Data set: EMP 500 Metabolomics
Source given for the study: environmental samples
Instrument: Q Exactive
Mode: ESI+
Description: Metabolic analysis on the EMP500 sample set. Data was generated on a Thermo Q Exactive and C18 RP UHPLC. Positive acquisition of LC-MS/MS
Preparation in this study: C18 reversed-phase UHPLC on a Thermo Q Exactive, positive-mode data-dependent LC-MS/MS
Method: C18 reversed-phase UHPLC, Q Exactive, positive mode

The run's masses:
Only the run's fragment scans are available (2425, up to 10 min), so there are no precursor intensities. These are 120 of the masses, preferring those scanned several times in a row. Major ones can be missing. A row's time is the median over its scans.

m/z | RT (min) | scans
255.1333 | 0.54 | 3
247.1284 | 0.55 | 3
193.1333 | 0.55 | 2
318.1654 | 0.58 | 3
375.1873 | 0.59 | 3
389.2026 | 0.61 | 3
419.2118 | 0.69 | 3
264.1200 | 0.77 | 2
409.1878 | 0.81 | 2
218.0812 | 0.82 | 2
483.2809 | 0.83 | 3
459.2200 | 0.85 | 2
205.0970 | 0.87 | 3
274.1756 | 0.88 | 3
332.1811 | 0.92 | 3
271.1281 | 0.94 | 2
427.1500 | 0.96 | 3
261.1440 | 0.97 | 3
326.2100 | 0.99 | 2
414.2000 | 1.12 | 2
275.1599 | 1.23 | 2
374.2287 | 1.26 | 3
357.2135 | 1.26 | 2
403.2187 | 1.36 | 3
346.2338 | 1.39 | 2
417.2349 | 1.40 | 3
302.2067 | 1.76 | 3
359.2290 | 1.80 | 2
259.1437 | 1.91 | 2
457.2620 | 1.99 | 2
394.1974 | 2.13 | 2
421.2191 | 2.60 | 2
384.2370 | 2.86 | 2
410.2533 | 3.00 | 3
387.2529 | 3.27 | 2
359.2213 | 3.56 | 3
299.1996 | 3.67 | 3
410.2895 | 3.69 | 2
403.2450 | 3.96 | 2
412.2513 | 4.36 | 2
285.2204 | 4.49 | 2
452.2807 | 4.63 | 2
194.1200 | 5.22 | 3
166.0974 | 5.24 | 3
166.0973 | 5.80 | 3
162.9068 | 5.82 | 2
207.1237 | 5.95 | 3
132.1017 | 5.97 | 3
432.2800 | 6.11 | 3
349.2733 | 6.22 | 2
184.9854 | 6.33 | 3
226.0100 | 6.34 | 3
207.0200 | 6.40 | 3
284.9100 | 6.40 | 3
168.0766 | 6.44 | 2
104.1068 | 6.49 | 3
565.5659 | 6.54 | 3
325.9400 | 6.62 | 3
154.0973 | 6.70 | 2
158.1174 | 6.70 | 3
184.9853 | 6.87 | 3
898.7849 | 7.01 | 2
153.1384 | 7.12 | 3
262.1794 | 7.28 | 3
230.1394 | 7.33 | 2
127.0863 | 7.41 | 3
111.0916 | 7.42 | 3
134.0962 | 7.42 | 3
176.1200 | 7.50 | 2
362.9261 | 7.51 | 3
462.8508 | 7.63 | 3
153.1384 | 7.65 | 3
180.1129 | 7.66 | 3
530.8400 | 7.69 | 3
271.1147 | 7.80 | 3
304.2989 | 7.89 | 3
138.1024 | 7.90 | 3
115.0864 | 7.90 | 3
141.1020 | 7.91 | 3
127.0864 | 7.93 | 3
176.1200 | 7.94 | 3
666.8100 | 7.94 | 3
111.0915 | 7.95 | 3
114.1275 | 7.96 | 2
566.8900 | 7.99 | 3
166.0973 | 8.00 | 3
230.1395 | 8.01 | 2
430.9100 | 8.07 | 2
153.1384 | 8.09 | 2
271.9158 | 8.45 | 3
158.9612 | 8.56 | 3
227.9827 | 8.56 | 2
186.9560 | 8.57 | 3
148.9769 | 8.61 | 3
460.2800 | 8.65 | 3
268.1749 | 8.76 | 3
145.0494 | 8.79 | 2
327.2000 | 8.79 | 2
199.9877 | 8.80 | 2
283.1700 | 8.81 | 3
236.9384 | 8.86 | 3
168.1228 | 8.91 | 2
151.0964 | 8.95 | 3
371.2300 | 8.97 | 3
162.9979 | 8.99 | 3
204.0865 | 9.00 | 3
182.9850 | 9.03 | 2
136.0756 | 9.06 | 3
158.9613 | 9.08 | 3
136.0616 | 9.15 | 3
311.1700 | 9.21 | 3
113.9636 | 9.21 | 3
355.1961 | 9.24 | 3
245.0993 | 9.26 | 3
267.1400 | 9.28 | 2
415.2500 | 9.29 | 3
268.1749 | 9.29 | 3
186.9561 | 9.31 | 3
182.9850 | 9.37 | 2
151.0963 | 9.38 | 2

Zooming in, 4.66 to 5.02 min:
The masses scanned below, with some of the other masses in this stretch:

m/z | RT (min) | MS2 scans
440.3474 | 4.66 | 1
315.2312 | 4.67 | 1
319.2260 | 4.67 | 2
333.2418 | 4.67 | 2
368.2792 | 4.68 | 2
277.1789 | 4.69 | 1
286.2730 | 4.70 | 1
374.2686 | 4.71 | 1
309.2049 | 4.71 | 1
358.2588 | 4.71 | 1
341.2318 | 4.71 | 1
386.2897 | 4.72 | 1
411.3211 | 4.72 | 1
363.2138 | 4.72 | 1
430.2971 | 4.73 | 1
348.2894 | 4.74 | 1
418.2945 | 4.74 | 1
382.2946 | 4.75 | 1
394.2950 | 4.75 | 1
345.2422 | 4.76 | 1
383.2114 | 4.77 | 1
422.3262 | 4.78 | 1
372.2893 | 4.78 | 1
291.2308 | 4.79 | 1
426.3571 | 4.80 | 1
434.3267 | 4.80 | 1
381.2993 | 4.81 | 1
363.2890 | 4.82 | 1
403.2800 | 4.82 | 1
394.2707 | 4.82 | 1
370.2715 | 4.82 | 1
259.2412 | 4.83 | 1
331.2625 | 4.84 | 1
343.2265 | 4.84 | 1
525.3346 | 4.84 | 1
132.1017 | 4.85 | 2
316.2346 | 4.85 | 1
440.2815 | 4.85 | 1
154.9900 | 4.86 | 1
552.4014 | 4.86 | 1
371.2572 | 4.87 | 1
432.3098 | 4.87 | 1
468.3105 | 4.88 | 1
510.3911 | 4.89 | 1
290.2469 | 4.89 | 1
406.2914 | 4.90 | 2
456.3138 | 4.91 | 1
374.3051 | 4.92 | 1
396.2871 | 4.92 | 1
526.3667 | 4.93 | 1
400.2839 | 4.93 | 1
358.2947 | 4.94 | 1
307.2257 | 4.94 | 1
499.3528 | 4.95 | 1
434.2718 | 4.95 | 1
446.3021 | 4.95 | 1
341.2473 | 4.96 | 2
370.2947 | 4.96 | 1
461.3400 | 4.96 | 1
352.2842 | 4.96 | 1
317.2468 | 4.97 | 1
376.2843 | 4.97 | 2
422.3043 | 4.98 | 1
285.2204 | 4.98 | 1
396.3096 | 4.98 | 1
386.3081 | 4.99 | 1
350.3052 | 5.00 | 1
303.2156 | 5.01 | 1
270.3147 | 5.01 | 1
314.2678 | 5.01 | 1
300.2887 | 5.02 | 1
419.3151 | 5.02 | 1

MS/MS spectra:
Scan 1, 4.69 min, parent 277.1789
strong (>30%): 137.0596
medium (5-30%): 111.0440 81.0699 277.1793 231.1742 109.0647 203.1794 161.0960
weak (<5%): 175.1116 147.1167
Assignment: The ion is C17H25O3+. Estimated probability 1.00.
Peak assignments: 277.1793 = precursor | 231.1742 = C16H23O+ (CH2O2 lost) | 203.1794 = C15H23+ (C2H2O3 lost) | 175.1116 = C12H15O+ | 161.0960 = C11H13O+ | 147.1167 = C11H15+ | 137.0596 = C8H9O2+ | 111.0440 = C6H7O2+ | 109.0647 = C7H9O+ | 81.0699 = C6H9+

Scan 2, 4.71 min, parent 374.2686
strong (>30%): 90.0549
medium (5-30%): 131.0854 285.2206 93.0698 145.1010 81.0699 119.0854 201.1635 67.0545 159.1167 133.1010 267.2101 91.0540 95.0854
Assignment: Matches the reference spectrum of FA 20:5 amide of alanine: C23H35NO3, ion [M+H]+. Double-bond position and branching are not determined.
Peak assignments: 267.2101 = C20H27+ | 201.1635 = C15H21+ | 159.1167 = C12H15+ | 145.1010 = C11H13+ | 133.1010 = C10H13+ | 131.0854 = C10H11+ | 119.0854 = C9H11+ | 95.0854 = C7H11+ | 93.0698 = C7H9+ | 91.0540 = C7H7+ | 90.0549 = C3H8NO2+ | 81.0699 = C6H9+ | 67.0545 = C5H7+

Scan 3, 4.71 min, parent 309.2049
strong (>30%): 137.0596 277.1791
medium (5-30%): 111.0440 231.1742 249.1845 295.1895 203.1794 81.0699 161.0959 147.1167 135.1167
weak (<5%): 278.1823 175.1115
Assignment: Likely formula C18H28O4 ([M+H]+, ion C18H29O4+). Estimated probability 0.80.
Peak assignments: 295.1895 = C17H27O4+ (CH2 lost) | 277.1791 = C17H25O3+ (CH4O lost) | 249.1845 = C16H25O2+ (C2H4O2 lost) | 231.1742 = C16H23O+ (C2H6O3 lost) | 203.1794 = C15H23+ | 175.1115 = C12H15O+ | 161.0959 = C11H13O+ | 147.1167 = C11H15+ | 137.0596 = C8H9O2+ | 135.1167 = C10H15+ | 111.0440 = C6H7O2+ | 81.0699 = C6H9+

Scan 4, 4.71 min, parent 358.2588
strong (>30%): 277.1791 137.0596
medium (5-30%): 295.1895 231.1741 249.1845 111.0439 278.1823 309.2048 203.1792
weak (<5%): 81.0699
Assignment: Likely formula C19H32O5 ([M+NH4]+, ion C19H36NO5+). Estimated probability 0.84.
Peak assignments: 309.2048 = C18H29O4+ | 295.1895 = C17H27O4+ | 277.1791 = C17H25O3+ | 249.1845 = C16H25O2+ | 231.1741 = C16H23O+ | 137.0596 = C8H9O2+ | 111.0439 = C6H7O2+ | 81.0699 = C6H9+
Candidates for C19H32O5 [M+NH4]+, with the chance of each: 0.46 COC(=O)CCCCCCCCCCC1(OC)OC(=O)C(C)=C1C | 0.04 COC1(OC)CC(=O)C(CCCCCCCCCCO)=C(C)C1=O | 0.50 something else

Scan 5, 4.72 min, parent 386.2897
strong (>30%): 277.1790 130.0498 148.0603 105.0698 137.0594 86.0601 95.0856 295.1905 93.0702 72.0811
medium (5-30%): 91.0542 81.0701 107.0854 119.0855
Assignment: Best ion formula, uncertain: C21H40NO5+. Estimated probability 0.66.
Peak assignments: 148.0603 = C5H10NO4+ | 137.0594 = C8H9O2+ | 130.0498 = C5H8NO3+ | 119.0855 = C9H11+ | 107.0854 = C8H11+ | 105.0698 = C8H9+ | 95.0856 = C7H11+ | 93.0702 = C7H9+ | 91.0542 = C7H7+ | 86.0601 = C4H8NO+ | 81.0701 = C6H9+ | 72.0811 = C4H10N+
Candidates for C21H36O5 [M+NH4]+, with the chance of each: 0.11 Carboprost, CCCCCC(C)(O)C=CC1C(O)CC(O)C1CC=CCCCC(=O)O | 0.89 something else

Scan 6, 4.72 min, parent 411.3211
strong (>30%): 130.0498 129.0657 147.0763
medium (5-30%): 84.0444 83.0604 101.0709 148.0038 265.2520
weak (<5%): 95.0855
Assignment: Likely formula C23H42N2O4 ([M+H]+, ion C23H43N2O4+). Estimated probability 0.99. Likely class: Carboxylic acids and derivatives.
Peak assignments: 265.2520 = C18H33O+ | 147.0763 = C5H11N2O3+ | 130.0498 = C5H8NO3+ | 129.0657 = C5H9N2O2+ | 101.0709 = C4H9N2O+ | 95.0855 = C7H11+ | 84.0444 = C4H6NO+ | 83.0604 = C4H7N2+

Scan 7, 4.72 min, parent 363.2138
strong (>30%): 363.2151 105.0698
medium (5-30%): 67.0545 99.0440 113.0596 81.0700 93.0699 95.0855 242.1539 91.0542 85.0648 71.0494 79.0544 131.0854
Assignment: Comes out with scan 4, and the two masses fit one molecule, C19H32O5, as [M+NH4]+ there and [M+Na]+ here. The ion is then C19H32NaO5+.
Peak assignments: 363.2151 = precursor | 131.0854 = C10H11+ | 113.0596 = C6H9O2+ | 105.0698 = C8H9+ | 99.0440 = C5H7O2+ | 95.0855 = C7H11+ | 93.0699 = C7H9+ | 91.0542 = C7H7+ | 85.0648 = C5H9O+ | 81.0700 = C6H9+ | 79.0544 = C6H7+ | 71.0494 = C4H7O+ | 67.0545 = C5H7+

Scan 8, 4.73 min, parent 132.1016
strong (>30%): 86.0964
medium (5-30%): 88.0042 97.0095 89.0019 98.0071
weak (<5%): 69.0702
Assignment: Likely formula C6H13NO2 ([M+H]+, ion C6H14NO2+). Estimated probability 1.00. Likely class: Carboxylic acids and derivatives.
Peak assignments: 86.0964 = C5H12N+ (CH2O2 lost) | 69.0702 = C5H9+ (CH5NO2 lost)
Candidates for C6H13NO2 [M+H]+, with the chance of each: 0.13 Leucine, CC(C)CC(N)C(=O)O | 0.06 Isoleucine, CCC(C)C(N)C(=O)O | 0.04 Norleucine, CCCCC(N)C(=O)O | 0.77 something else

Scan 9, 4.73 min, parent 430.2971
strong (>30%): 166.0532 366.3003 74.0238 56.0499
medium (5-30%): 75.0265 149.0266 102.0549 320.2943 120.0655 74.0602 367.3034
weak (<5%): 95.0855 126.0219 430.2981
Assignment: Likely formula C23H43NO4S ([M+H]+, ion C23H44NO4S+). Estimated probability 0.98. Likely class: Carboxylic acids and derivatives.
Peak assignments: 430.2981 = precursor | 366.3003 = C22H40NO3+ (CH4OS lost) | 320.2943 = C21H38NO+ | 166.0532 = C5H12NO3S+ | 149.0266 = C5H9O3S+ | 126.0219 = C2H8NO3S+ | 120.0655 = C4H10NO3+ | 102.0549 = C4H8NO2+ | 95.0855 = C7H11+ | 75.0265 = C3H7S+ | 74.0602 = C3H8NO+ | 74.0238 = C2H4NO2+ | 56.0499 = C3H6N+

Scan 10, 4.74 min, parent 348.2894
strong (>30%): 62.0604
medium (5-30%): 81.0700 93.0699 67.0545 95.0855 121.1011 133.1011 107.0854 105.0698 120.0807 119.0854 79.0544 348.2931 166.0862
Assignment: NAE 20:4, C22H37NO2, [M+H]+; N-acylethanolamine by its class-specific fragments. The chain is known only by its carbons and double bonds.
Peak assignments: 348.2931 = precursor | 166.0862 = C9H12NO2+ | 133.1011 = C10H13+ | 121.1011 = C9H13+ | 120.0807 = C8H10N+ | 119.0854 = C9H11+ | 107.0854 = C8H11+ | 105.0698 = C8H9+ | 95.0855 = C7H11+ | 93.0699 = C7H9+ | 81.0700 = C6H9+ | 79.0544 = C6H7+ | 67.0545 = C5H7+ | 62.0604 = C2H8NO+

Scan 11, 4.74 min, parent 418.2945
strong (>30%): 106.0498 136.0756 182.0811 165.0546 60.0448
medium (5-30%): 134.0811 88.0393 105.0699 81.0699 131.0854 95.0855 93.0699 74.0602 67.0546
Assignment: FA 16:1 amide of tyrosine, C25H39NO4, [M+H]+ (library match). The chain is known only by its carbons and double bonds.
Peak assignments: 182.0811 = C9H12NO3+ | 165.0546 = C9H9O3+ | 136.0756 = C8H10NO+ | 131.0854 = C10H11+ | 106.0498 = C3H8NO3+ | 105.0699 = C8H9+ | 95.0855 = C7H11+ | 93.0699 = C7H9+ | 88.0393 = C3H6NO2+ | 81.0699 = C6H9+ | 67.0546 = C5H7+ | 60.0448 = C2H6NO+

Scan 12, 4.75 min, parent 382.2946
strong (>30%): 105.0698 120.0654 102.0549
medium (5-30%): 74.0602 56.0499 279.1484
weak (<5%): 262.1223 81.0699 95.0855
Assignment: The ion is C22H40NO4+. Estimated probability 1.00.
Peak assignments: 120.0654 = C4H10NO3+ | 105.0698 = C8H9+ | 102.0549 = C4H8NO2+ | 95.0855 = C7H11+ | 81.0699 = C6H9+ | 74.0602 = C3H8NO+ | 56.0499 = C3H6N+

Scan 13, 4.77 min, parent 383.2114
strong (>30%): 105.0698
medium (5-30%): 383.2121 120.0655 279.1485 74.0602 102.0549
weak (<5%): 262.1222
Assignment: Likely formula C26H26N2O ([M+H]+, ion C26H27N2O+). Estimated probability 0.74.
Peak assignments: 383.2121 = precursor | 279.1485 = C18H19N2O+ | 262.1222 = C18H16NO+ | 105.0698 = C8H9+ | 74.0602 = C3H8NO+
Candidates for C26H26N2O [M+H]+, with the chance of each: 0.10 COc1ccc(C2c3[nH]c4ccccc4c3CCN2Cc2ccc(C)cc2)cc1 | 0.90 something else

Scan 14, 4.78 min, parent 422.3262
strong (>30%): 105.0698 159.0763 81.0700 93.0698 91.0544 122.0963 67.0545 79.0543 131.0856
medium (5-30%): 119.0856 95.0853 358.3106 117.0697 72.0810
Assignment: Best ion formula, uncertain: C25H44NO4+. Estimated probability 0.65.
Peak assignments: 358.3106 = C24H40NO+ (CH2O2 + H2O lost) | 131.0856 = C10H11+ | 122.0963 = C8H12N+ | 119.0856 = C9H11+ | 117.0697 = C9H9+ | 105.0698 = C8H9+ | 95.0853 = C7H11+ | 93.0698 = C7H9+ | 91.0544 = C7H7+ | 81.0700 = C6H9+ | 79.0543 = C6H7+ | 72.0810 = C4H10N+ | 67.0545 = C5H7+

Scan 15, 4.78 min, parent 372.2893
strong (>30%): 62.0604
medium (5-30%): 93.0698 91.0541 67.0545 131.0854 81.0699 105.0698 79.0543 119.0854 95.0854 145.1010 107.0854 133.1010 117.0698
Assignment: NAE 22:6, C24H37NO2, [M+H]+; N-acylethanolamine by its class-specific fragments. Double-bond position and branching are not determined.
Peak assignments: 145.1010 = C11H13+ | 133.1010 = C10H13+ | 131.0854 = C10H11+ | 119.0854 = C9H11+ | 117.0698 = C9H9+ | 107.0854 = C8H11+ | 105.0698 = C8H9+ | 95.0854 = C7H11+ | 93.0698 = C7H9+ | 91.0541 = C7H7+ | 81.0699 = C6H9+ | 79.0543 = C6H7+ | 67.0545 = C5H7+ | 62.0604 = C2H8NO+

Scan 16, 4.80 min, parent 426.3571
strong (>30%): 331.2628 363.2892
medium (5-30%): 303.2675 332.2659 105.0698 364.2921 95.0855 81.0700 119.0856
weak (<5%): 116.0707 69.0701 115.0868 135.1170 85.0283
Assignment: Likely formula C25H44O4 ([M+NH4]+, ion C25H48NO4+). Estimated probability 0.93.
Peak assignments: 363.2892 = C23H39O3+ | 331.2628 = C22H35O2+ | 135.1170 = C10H15+ | 119.0856 = C9H11+ | 105.0698 = C8H9+ | 95.0855 = C7H11+ | 85.0283 = C4H5O2+ | 81.0700 = C6H9+ | 69.0701 = C5H9+

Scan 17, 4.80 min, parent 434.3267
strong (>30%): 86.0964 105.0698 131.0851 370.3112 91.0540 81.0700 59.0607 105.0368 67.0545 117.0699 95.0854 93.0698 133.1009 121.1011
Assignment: Likely formula C26H43NO4 ([M+H]+, ion C26H44NO4+). Estimated probability 0.84. Likely class: Carboxylic acids and derivatives.
Peak assignments: 370.3112 = C25H40NO+ (CH2O2 + H2O lost) | 133.1009 = C10H13+ | 131.0851 = C10H11+ | 121.1011 = C9H13+ | 117.0699 = C9H9+ | 105.0698 = C8H9+ | 95.0854 = C7H11+ | 93.0698 = C7H9+ | 91.0540 = C7H7+ | 86.0964 = C5H12N+ | 81.0700 = C6H9+ | 67.0545 = C5H7+

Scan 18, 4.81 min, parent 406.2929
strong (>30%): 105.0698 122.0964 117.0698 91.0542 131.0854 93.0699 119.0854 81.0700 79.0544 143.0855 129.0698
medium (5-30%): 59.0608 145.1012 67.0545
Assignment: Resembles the [M+H]+ spectrum of FA 20:4 amide of serine (m/z 392.2795); the precursor differs by +CH2. Formula C24H39NO4, [M+H]+. Likely change: one more CH2 (methylated form or homolog). The link is tentative.
Peak assignments: 145.1012 = C11H13+ | 143.0855 = C11H11+ | 131.0854 = C10H11+ | 129.0698 = C10H9+ | 119.0854 = C9H11+ | 117.0698 = C9H9+ | 105.0698 = C8H9+ | 93.0699 = C7H9+ | 91.0542 = C7H7+ | 81.0700 = C6H9+ | 79.0544 = C6H7+ | 67.0545 = C5H7+

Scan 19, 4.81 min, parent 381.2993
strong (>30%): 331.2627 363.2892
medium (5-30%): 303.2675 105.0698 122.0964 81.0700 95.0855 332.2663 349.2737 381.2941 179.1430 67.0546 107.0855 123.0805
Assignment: The ion is C23H41O4+. Estimated probability 1.00.
Peak assignments: 363.2892 = C23H39O3+ (H2O lost) | 349.2737 = C22H37O3+ (CH4O lost) | 331.2627 = C22H35O2+ | 303.2675 = C21H35O+ (C2H6O3 lost) | 179.1430 = C12H19O+ | 123.0805 = C8H11O+ | 107.0855 = C8H11+ | 105.0698 = C8H9+ | 95.0855 = C7H11+ | 81.0700 = C6H9+ | 67.0546 = C5H7+

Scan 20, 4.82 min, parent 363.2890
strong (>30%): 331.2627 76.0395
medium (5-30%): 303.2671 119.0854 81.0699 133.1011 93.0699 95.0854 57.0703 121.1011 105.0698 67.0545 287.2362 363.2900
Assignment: Best ion formula, uncertain: C23H39O3+. Estimated probability 0.66.
Peak assignments: 363.2900 = precursor | 331.2627 = C22H35O2+ (CH4O lost) | 303.2671 = C21H35O+ (C2H4O2 lost) | 287.2362 = C20H31O+ (C3H8O2 lost) | 133.1011 = C10H13+ | 121.1011 = C9H13+ | 119.0854 = C9H11+ | 105.0698 = C8H9+ | 95.0854 = C7H11+ | 93.0699 = C7H9+ | 81.0699 = C6H9+ | 67.0545 = C5H7+ | 57.0703 = C4H9+
Candidates, with the chance of each: 0.15 COC1(OC)CCC2(C)C(CCC3C2CCC2(C)C(C(C)=O)CCC32)C1 as [M+H]+ | 0.05 Persin, CCCCCC=CCC=CCCCCCCCC(=O)CC(O)COC(C)=O as [M+H-H2O]+ | 0.04 2-methoxyethyl (5Z,8Z,11Z,14Z)-icosa-5,8,11,14-tetraenoate, CCCCCC=CCC=CCC=CCC=CCCCC(=O)OCCOC as [M+H]+ | 0.76 something else

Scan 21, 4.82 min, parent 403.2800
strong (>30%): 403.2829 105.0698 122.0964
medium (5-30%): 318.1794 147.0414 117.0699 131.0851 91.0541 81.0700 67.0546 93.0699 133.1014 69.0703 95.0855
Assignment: Likely formula C23H40O4 ([M+Na]+, ion C23H40NaO4+). This ion alone may not settle the call. Estimated probability 0.85.
Peak assignments: 403.2829 = precursor | 318.1794 = C17H27NaO4+• | 147.0414 = C7H8NaO2+ | 133.1014 = C10H13+ | 131.0851 = C10H11+ | 117.0699 = C9H9+ | 105.0698 = C8H9+ | 95.0855 = C7H11+ | 93.0699 = C7H9+ | 91.0541 = C7H7+ | 81.0700 = C6H9+ | 69.0703 = C5H9+ | 67.0546 = C5H7+

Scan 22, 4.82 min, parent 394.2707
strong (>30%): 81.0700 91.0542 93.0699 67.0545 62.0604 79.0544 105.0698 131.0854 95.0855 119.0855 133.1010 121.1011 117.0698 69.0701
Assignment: Elutes with scan 15, and the two masses fit one molecule, C24H37NO2, as [M+H]+ there and [M+Na]+ here. Tentatively the lipid NAE 22:6 (C24H37NO2, [M+Na]+). This ion alone may not settle the call. Estimated probability 0.67.
Peak assignments: 133.1010 = C10H13+ | 131.0854 = C10H11+ | 121.1011 = C9H13+ | 119.0855 = C9H11+ | 117.0698 = C9H9+ | 105.0698 = C8H9+ | 95.0855 = C7H11+ | 93.0699 = C7H9+ | 91.0542 = C7H7+ | 81.0700 = C6H9+ | 79.0544 = C6H7+ | 69.0701 = C5H9+ | 67.0545 = C5H7+ | 62.0604 = C2H8NO+

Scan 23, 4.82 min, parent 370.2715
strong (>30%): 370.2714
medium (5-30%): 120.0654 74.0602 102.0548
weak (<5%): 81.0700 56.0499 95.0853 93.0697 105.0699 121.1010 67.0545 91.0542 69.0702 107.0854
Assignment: Low-mass fragments fit 121.1010 C9H13+, 120.0654 C4H10NO3+, 107.0854 C8H11+, 105.0699 C8H9+, 102.0548 C4H8NO2+, 95.0853 C7H11+, 93.0697 C7H9+, 91.0542 C7H7+, 81.0700 C6H9+, 74.0602 C3H8NO+, 69.0702 C5H9+, 67.0545 C5H7+, 56.0499 C3H6N+.

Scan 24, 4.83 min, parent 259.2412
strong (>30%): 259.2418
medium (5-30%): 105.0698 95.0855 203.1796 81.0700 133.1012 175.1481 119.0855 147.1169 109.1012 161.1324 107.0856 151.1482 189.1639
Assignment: The ion is C19H31+. Estimated probability 1.00.
Peak assignments: 259.2418 = precursor | 203.1796 = C15H23+ (C4H8 lost) | 189.1639 = C14H21+ (C5H10 lost) | 175.1481 = C13H19+ (C6H12 lost) | 161.1324 = C12H17+ (C7H14 lost) | 151.1482 = C11H19+ | 147.1169 = C11H15+ | 133.1012 = C10H13+ | 119.0855 = C9H11+ | 109.1012 = C8H13+ | 107.0856 = C8H11+ | 105.0698 = C8H9+ | 95.0855 = C7H11+ | 81.0700 = C6H9+

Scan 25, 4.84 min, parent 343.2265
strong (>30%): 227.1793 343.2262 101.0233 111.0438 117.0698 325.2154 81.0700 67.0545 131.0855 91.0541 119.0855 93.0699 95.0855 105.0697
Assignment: The ion is C22H31O3+. Estimated probability 1.00.
Peak assignments: 343.2262 = precursor | 325.2154 = C22H29O2+ (H2O lost) | 227.1793 = C17H23+ | 131.0855 = C10H11+ | 119.0855 = C9H11+ | 117.0698 = C9H9+ | 111.0438 = C6H7O2+ | 105.0697 = C8H9+ | 101.0233 = C4H5O3+ | 95.0855 = C7H11+ | 93.0699 = C7H9+ | 91.0541 = C7H7+ | 81.0700 = C6H9+ | 67.0545 = C5H7+

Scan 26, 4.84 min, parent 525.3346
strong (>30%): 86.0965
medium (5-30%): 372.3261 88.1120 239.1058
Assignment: Formula candidates: C28H49N2O5S+, score 0.72. Assuming C28H49N2O5S+: fragment formulas: 372.3261 C25H42NO+, 88.1120 C5H14N+, 86.0965 C5H12N+.

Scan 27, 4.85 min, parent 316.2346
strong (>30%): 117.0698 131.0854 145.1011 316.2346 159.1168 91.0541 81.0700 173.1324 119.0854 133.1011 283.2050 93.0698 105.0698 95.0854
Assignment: Tentatively the lipid FA 20:5;O methyl ester (C21H32O3, [M+H-H2O]+). What was isolated is the M+1 isotope of that ion. Estimated probability 0.63.

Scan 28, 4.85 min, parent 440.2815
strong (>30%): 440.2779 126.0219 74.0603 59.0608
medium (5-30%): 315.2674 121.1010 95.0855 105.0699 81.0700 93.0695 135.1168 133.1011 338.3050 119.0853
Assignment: Low-mass fragments fit 135.1168 C10H15+, 133.1011 C10H13+, 121.1010 C9H13+, 119.0853 C9H11+, 105.0699 C8H9+, 95.0855 C7H11+, 93.0695 C7H9+, 81.0700 C6H9+, 74.0603 C3H8NO+, 59.0608 C2H7N2+.

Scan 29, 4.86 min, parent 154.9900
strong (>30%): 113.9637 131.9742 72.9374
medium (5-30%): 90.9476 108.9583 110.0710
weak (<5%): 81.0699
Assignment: Reads as inorganic or metal-containing ion. Estimated probability 0.80.

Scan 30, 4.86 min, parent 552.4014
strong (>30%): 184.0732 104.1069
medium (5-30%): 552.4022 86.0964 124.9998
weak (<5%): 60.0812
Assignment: [M+H]+ of LPC 20:0, C28H58NO7P (rule-based lipid annotation).
Peak assignments: 552.4022 = precursor | 184.0732 = C5H15NO4P+ | 124.9998 = C2H6O4P+ | 104.1069 = C5H14NO+ | 86.0964 = C5H12N+ | 60.0812 = C3H10N+

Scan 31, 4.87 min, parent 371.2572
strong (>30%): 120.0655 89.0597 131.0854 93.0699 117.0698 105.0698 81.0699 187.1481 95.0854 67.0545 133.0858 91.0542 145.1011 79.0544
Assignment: The ion is C24H35O3+. Estimated probability 1.00.
Peak assignments: 187.1481 = C14H19+ | 145.1011 = C11H13+ | 131.0854 = C10H11+ | 117.0698 = C9H9+ | 105.0698 = C8H9+ | 95.0854 = C7H11+ | 93.0699 = C7H9+ | 91.0542 = C7H7+ | 81.0699 = C6H9+ | 79.0544 = C6H7+ | 67.0545 = C5H7+

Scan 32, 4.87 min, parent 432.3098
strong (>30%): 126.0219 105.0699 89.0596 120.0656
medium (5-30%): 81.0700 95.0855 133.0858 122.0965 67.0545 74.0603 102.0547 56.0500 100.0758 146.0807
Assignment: Likely formula C26H41NO4 ([M+H]+, ion C26H42NO4+). Estimated probability 0.82.
Peak assignments: 146.0807 = C6H12NO3+ | 122.0965 = C8H12N+ | 120.0656 = C4H10NO3+ | 105.0699 = C8H9+ | 102.0547 = C4H8NO2+ | 100.0758 = C5H10NO+ | 95.0855 = C7H11+ | 81.0700 = C6H9+ | 74.0603 = C3H8NO+ | 67.0545 = C5H7+ | 56.0500 = C3H6N+

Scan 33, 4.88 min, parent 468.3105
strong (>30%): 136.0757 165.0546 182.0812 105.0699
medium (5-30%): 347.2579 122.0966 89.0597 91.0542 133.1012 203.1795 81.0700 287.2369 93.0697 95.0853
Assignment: Tentatively the lipid FA 20:4 amide of tyrosine (C29H41NO4, [M+H]+). Estimated probability 0.64.
Peak assignments: 347.2579 = C22H35O3+ | 287.2369 = C20H31O+ | 203.1795 = C15H23+ | 182.0812 = C9H12NO3+ | 165.0546 = C9H9O3+ | 136.0757 = C8H10NO+ | 133.1012 = C10H13+ | 122.0966 = C8H12N+ | 105.0699 = C8H9+ | 95.0853 = C7H11+ | 93.0697 = C7H9+ | 91.0542 = C7H7+ | 81.0700 = C6H9+

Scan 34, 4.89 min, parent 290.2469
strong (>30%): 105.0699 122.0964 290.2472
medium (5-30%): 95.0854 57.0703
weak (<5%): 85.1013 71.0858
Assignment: Likely formula C19H31NO ([M+H]+, ion C19H32NO+). Estimated probability 0.79. Likely class: Fatty Acyls.
Peak assignments: 290.2472 = precursor | 122.0964 = C8H12N+ | 105.0699 = C8H9+ | 95.0854 = C7H11+ | 85.1013 = C6H13+ | 71.0858 = C5H11+ | 57.0703 = C4H9+
Candidates for C19H31NO [M+H]+, with the chance of each: 0.16 N-(2-phenylethyl)undecanamide, CCCCCCCCCCC(=O)NCCc1ccccc1 (in silico) | 0.84 something else

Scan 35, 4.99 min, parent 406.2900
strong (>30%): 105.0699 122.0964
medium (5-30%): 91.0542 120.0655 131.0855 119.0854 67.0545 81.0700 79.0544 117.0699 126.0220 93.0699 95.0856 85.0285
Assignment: Low-mass fragments fit 131.0855 C10H11+, 122.0964 C8H12N+, 120.0655 C4H10NO3+, 119.0854 C9H11+, 117.0699 C9H9+, 105.0699 C8H9+, 95.0856 C7H11+, 93.0699 C7H9+, 91.0542 C7H7+, 85.0285 C4H5O2+, 81.0700 C6H9+, 79.0544 C6H7+, 67.0545 C5H7+. Often a marker: 91.0542 (benzyl or tropylium); isomers are possible. Formula candidates: C19H40N3O6+, score 0.24.

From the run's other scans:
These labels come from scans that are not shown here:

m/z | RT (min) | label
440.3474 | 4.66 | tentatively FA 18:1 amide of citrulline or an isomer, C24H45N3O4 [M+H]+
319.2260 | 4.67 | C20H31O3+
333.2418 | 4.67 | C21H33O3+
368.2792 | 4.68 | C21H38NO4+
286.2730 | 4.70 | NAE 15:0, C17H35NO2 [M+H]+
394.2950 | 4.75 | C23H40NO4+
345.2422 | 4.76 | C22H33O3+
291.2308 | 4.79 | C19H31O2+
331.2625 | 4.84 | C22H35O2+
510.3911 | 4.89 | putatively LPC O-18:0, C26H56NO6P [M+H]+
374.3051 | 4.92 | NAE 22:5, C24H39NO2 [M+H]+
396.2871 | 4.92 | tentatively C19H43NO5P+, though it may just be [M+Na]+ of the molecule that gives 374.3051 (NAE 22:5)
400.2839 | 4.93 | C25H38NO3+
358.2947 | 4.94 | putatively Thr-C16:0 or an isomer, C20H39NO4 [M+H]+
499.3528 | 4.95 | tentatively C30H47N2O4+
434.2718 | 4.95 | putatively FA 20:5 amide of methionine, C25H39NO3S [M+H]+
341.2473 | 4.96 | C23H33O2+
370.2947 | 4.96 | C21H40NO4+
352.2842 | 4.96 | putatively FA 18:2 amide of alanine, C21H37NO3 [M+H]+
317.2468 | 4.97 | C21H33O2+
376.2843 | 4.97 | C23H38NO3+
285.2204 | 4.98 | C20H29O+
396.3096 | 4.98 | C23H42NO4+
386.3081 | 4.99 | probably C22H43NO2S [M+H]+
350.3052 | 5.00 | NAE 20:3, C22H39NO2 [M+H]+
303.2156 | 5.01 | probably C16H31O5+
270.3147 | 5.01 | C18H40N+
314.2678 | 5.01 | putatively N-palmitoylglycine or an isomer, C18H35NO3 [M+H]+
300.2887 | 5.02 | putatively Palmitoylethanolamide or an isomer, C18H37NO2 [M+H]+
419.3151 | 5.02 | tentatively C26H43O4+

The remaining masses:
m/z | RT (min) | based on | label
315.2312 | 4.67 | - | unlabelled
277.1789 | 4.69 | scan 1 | C17H25O3+
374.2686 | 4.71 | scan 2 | putatively FA 20:5 amide of alanine, C23H35NO3 [M+H]+
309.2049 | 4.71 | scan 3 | probably C18H28O4 [M+H]+
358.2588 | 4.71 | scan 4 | probably C19H32O5 [M+NH4]+
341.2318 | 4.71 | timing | probably [M+H]+ of the molecule that gives 358.2588 (C19H32O5)
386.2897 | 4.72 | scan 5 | tentatively C21H40NO5+
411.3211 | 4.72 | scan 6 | probably C23H42N2O4 [M+H]+
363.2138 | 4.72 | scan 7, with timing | probably [M+Na]+ of the molecule that gives 358.2588 (C19H32O5)
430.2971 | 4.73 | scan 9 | probably C23H43NO4S [M+H]+
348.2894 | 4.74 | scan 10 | NAE 20:4, C22H37NO2 [M+H]+
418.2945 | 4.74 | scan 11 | putatively FA 16:1 amide of tyrosine, C25H39NO4 [M+H]+
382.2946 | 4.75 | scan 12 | C22H40NO4+
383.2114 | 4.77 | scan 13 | probably C26H26N2O [M+H]+
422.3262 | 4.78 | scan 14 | tentatively C25H44NO4+
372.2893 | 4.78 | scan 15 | NAE 22:6, C24H37NO2 [M+H]+
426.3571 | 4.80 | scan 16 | probably C25H44O4 [M+NH4]+
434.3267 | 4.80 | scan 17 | probably C26H43NO4 [M+H]+
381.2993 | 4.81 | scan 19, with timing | probably [M+H]+ of the molecule that gives 403.2800 (C23H40O4)
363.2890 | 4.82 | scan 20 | tentatively C23H39O3+
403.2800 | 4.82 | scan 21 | probably C23H40O4 [M+Na]+
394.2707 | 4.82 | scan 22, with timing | probably [M+Na]+ of the molecule that gives 372.2893 (NAE 22:6)
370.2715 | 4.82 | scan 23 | unlabelled
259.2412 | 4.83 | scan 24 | C19H31+
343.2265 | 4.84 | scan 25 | C22H31O3+
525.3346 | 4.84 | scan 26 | unlabelled
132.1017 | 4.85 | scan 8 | probably C6H13NO2 [M+H]+
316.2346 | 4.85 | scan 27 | perhaps an isotope peak of C21H31O2+
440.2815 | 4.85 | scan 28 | unlabelled
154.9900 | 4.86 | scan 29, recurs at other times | probably an inorganic or metal-containing ion (perhaps background, or a peak's tail)
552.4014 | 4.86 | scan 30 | LPC 20:0, C28H58NO7P [M+H]+
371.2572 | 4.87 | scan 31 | C24H35O3+
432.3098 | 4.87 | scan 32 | probably C26H41NO4 [M+H]+
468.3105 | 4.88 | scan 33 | tentatively FA 20:4 amide of tyrosine, C29H41NO4 [M+H]+
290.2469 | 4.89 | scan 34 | probably C19H31NO [M+H]+
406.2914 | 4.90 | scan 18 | probably C24H39NO4 [M+H]+
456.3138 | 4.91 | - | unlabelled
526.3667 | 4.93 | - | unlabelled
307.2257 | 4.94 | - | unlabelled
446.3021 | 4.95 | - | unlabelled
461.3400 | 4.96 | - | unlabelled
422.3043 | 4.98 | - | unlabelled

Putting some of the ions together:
- At 4.71 min, 3 masses probably come from one molecule, C19H32O5: 358.2588 [M+NH4]+, 341.2318 [M+H]+ and 363.2138 [M+Na]+.
- At 4.78 min, 2 masses probably come from one molecule, NAE 22:6 (C24H37NO2): 372.2893 [M+H]+ and 394.2707 [M+Na]+.
- At 4.82 min, 2 masses probably come from one molecule, C23H40O4: 403.2800 [M+Na]+ and 381.2993 [M+H]+.